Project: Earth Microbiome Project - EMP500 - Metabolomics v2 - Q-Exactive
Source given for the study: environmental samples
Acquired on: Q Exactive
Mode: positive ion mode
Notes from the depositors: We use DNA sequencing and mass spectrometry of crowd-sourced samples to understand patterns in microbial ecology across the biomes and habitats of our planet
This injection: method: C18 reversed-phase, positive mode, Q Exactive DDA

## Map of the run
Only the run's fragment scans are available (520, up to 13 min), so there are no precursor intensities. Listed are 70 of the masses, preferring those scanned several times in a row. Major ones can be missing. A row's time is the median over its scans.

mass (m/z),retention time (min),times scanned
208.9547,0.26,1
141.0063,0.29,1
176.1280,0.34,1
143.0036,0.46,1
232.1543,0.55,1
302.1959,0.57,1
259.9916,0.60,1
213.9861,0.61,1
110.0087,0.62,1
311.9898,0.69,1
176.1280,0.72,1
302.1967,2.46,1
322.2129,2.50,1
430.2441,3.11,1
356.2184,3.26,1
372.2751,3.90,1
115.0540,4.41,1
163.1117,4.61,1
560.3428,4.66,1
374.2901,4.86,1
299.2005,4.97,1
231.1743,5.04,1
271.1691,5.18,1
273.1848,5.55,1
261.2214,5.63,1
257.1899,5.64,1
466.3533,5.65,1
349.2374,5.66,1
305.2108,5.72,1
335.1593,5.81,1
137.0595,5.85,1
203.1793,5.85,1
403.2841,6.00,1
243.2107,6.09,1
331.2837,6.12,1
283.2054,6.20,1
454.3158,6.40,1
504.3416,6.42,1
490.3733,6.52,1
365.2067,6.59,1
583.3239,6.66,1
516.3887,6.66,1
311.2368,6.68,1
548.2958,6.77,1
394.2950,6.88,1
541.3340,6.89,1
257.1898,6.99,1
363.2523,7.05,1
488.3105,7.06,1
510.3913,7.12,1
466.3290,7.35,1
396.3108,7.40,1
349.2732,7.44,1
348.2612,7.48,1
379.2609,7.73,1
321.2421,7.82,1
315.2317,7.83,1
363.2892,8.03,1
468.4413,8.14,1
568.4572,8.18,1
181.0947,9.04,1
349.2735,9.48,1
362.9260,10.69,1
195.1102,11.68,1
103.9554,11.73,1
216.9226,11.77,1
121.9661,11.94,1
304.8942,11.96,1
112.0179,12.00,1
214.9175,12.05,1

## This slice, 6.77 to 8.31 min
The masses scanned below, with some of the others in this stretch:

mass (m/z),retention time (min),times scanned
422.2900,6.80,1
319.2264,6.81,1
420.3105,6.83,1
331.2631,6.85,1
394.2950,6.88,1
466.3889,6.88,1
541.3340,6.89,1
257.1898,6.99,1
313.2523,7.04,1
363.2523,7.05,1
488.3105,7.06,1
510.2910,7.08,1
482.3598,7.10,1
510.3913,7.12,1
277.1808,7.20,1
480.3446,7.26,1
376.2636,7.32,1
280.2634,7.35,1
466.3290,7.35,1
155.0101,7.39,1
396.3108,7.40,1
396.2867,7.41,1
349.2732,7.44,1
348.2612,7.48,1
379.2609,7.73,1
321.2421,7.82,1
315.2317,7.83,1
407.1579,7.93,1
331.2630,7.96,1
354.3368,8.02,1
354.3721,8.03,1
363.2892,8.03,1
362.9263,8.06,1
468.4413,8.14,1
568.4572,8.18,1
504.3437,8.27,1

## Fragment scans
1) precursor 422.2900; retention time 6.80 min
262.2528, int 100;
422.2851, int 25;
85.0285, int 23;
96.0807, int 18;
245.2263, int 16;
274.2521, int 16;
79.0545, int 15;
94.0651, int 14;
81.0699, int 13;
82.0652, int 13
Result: The ion is C24H40NO5+. Confidence 0.96.
Assigned peaks:
m/z 79.0545 C6H7+
m/z 81.0699 C6H9+
m/z 82.0652 C5H8N+
m/z 85.0285 C4H5O2+
m/z 94.0651 C6H8N+
m/z 96.0807 C6H10N+
m/z 245.2263 C18H29+
m/z 262.2528 C18H32N+
m/z 274.2521 C19H32N+
m/z 422.2851 C24H40NO5+ precursor

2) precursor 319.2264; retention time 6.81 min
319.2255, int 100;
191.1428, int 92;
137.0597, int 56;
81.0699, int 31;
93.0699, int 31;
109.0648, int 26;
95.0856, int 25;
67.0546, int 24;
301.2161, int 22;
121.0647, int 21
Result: The ion is C20H31O3+. Confidence 1.00.
Chance of each structure for C20H32O4 [M+H-H2O]+:
6-[2-oxo-5-(3-oxonon-1-enyl)cyclopentyl]hexanoic acid, CCCCCCC(=O)C=CC1CCC(=O)C1CCCCCC(=O)O (11%)
11-deoxy Prostaglandin E2, CCCCCC(O)C=CC1CCC(=O)C1CC=CCCCC(=O)O (11%)
CCCCCCC=CC1C(=O)C=CC1C(O)CCCCCC(=O)O (5%)
something else (73%)
Assigned peaks:
m/z 67.0546 C5H7+
m/z 81.0699 C6H9+
m/z 93.0699 C7H9+
m/z 95.0856 C7H11+
m/z 109.0648 C7H9O+
m/z 121.0647 C8H9O+
m/z 137.0597 C8H9O2+
m/z 191.1428 C13H19O+
m/z 301.2161 C20H29O2+ (H2O lost)
m/z 319.2255 C20H31O3+ precursor

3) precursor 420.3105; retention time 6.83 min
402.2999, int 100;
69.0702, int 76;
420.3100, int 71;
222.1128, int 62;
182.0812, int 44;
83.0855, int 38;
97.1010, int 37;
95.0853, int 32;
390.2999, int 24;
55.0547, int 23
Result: The ion is C25H42NO4+. Confidence 0.98.
Assigned peaks:
m/z 55.0547 C4H7+
m/z 69.0702 C5H9+
m/z 83.0855 C6H11+
m/z 95.0853 C7H11+
m/z 97.1010 C7H13+
m/z 182.0812 C9H12NO3+
m/z 222.1128 C12H16NO3+
m/z 390.2999 C24H40NO3+ (CH2O lost)
m/z 402.2999 C25H40NO3+ (H2O lost)
m/z 420.3100 C25H42NO4+ precursor

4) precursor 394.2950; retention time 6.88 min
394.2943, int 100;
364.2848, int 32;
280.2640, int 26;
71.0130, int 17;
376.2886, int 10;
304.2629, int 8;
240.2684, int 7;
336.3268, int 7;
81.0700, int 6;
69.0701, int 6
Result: The ion is C23H40NO4+. Confidence 0.90.
Assigned peaks:
m/z 69.0701 C5H9+
m/z 71.0130 C3H3O2+
m/z 81.0700 C6H9+
m/z 240.2684 C16H34N+
m/z 280.2640 C18H34NO+
m/z 304.2629 C20H34NO+ (C3H6O3 lost)
m/z 364.2848 C22H38NO3+ (CH2O lost)
m/z 394.2943 C23H40NO4+ precursor

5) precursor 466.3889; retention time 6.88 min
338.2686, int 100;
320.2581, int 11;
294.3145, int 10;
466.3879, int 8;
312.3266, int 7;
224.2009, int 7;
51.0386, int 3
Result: Tentative composition C28H52NO4+. Confidence 0.80.
Assigned peaks:
m/z 224.2009 C14H26NO+
m/z 294.3145 C20H40N+
m/z 312.3266 C20H42NO+
m/z 320.2581 C20H34NO2+
m/z 338.2686 C20H36NO3+
m/z 466.3879 C28H52NO4+ precursor

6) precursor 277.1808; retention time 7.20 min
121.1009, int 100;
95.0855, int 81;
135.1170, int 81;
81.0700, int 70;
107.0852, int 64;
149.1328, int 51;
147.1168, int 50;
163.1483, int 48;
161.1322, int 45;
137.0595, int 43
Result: Tentative composition C17H25O3+. Confidence 0.79.
Assigned peaks:
m/z 81.0700 C6H9+
m/z 95.0855 C7H11+
m/z 107.0852 C8H11+
m/z 121.1009 C9H13+
m/z 135.1170 C10H15+
m/z 137.0595 C8H9O2+
m/z 147.1168 C11H15+
m/z 149.1328 C11H17+
m/z 161.1322 C12H17+
m/z 163.1483 C12H19+

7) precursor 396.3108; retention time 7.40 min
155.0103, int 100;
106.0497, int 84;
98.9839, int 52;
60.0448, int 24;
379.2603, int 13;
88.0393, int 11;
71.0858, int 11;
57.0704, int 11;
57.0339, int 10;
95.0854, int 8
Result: Tentative composition C23H42NO4+. Much of the strong signal is not assigned to this ion.

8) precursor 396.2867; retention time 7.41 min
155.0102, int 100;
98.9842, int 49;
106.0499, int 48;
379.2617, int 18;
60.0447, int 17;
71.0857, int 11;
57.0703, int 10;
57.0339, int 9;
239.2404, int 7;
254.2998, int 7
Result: The ion is C19H43NO5P+. Confidence 0.98.
Chance of each structure for C19H39O5P [M+NH4]+:
CCCCCCCCCCCCCCCCOCC1COP(=O)(O)O1 (17%)
something else (83%)
Assigned peaks:
m/z 57.0339 C3H5O+
m/z 57.0703 C4H9+
m/z 71.0857 C5H11+
m/z 98.9842 H4O4P+
m/z 155.0102 C3H8O5P+
m/z 379.2617 C19H40O5P+ (NH3 lost)

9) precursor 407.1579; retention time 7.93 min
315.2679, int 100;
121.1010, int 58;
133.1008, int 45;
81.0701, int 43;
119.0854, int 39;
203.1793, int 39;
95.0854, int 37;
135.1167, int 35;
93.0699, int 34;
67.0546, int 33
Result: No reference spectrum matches. No confident formula. By mass alone: 135.1167 C10H15+, 133.1008 C10H13+, 121.1010 C9H13+, 119.0854 C9H11+, 95.0854 C7H11+, 93.0699 C7H9+, 81.0701 C6H9+, 67.0546 C5H7+.

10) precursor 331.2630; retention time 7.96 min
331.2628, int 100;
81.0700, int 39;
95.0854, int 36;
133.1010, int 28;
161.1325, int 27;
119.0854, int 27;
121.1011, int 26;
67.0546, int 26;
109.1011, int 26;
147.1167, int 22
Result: A weak lead: FA 22:4;O, C22H36O3, [M+H-H2O]+. Confidence 0.84.
Assigned peaks:
m/z 67.0546 C5H7+
m/z 81.0700 C6H9+
m/z 95.0854 C7H11+
m/z 109.1011 C8H13+
m/z 119.0854 C9H11+
m/z 121.1011 C9H13+
m/z 133.1010 C10H13+
m/z 147.1167 C11H15+
m/z 161.1325 C12H17+
m/z 331.2628 C22H35O2+ precursor

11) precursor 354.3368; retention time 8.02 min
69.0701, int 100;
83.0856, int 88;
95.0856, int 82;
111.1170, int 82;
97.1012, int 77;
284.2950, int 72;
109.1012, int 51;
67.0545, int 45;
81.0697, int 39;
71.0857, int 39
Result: The ion is C22H44NO2+. Confidence 1.00.
Assigned peaks:
m/z 67.0545 C5H7+
m/z 69.0701 C5H9+
m/z 71.0857 C5H11+
m/z 81.0697 C6H9+
m/z 83.0856 C6H11+
m/z 95.0856 C7H11+
m/z 97.1012 C7H13+
m/z 109.1012 C8H13+
m/z 111.1170 C8H15+
m/z 284.2950 C18H38NO+ (C4H6O lost)

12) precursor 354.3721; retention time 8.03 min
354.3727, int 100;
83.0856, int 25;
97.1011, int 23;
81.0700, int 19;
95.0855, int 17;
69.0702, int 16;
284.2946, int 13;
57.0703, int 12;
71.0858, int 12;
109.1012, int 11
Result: Ion C23H48NO+; neutral C23H47NO, RDBE 1; structure open.
Assigned peaks:
m/z 57.0703 C4H9+
m/z 69.0702 C5H9+
m/z 71.0858 C5H11+
m/z 81.0700 C6H9+
m/z 83.0856 C6H11+
m/z 95.0855 C7H11+
m/z 97.1011 C7H13+
m/z 109.1012 C8H13+
m/z 284.2946 C18H38NO+ (C5H10 lost)
m/z 354.3727 C23H48NO+ precursor

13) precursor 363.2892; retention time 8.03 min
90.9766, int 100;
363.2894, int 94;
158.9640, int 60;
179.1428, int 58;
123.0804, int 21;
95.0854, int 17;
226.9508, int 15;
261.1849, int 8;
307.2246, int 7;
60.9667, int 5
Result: The ion is C23H39O3+. This scan alone may not settle the call.

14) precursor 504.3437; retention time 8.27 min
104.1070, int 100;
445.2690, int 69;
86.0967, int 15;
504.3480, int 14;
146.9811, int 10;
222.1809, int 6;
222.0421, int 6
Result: A weak lead: LPC O-16:0, C24H52NO6P, [M+Na]+. Confidence 0.64.
Assigned peaks:
m/z 86.0967 C5H12N+
m/z 104.1070 C5H14NO+
m/z 146.9811 C2H5NaO4P+
m/z 445.2690 C21H43NaO6P+ (C3H9N lost)
m/z 504.3480 C24H52NNaO6P+ precursor

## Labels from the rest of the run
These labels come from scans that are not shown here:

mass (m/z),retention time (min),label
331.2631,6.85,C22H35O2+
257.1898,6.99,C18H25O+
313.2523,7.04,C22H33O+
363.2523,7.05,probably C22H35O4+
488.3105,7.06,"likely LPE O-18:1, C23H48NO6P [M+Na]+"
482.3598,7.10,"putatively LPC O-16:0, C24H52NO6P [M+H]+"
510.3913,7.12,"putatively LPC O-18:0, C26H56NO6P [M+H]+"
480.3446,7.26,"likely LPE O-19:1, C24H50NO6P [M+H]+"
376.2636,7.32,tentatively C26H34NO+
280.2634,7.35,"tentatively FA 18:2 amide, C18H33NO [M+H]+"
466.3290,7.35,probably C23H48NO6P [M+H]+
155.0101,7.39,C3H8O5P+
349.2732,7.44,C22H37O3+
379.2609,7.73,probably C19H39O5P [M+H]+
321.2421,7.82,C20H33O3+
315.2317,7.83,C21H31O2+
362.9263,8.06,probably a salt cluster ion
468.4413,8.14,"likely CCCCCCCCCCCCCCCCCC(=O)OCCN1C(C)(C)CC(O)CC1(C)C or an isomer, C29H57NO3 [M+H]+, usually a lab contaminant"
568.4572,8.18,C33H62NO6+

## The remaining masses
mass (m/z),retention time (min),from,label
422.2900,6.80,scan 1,C24H40NO5+
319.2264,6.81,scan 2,C20H31O3+
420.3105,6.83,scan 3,C25H42NO4+
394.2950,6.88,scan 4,C23H40NO4+
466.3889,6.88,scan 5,tentatively C28H52NO4+
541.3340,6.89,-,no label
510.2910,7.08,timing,probably [M+2Na-H]+ of the molecule that gives 488.3105 (likely LPE O-18:1)
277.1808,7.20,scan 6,tentatively C17H25O3+
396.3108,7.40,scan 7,tentatively C23H42NO4+ (the spectrum may be mixed)
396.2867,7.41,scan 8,C19H43NO5P+
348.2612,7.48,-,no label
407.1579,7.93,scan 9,no label
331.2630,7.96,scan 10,"tentatively FA 22:4;O, C22H36O3 [M+H-H2O]+"
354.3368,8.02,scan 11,C22H44NO2+
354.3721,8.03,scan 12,C23H48NO+
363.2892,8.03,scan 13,probably C23H39O3+
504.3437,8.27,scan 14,"tentatively LPC O-16:0, C24H52NO6P [M+Na]+"

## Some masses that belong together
- At 7.06 min, 2 masses probably come from one molecule, likely LPE O-18:1 (C23H48NO6P): 488.3105 [M+Na]+ and 510.2910 [M+2Na-H]+.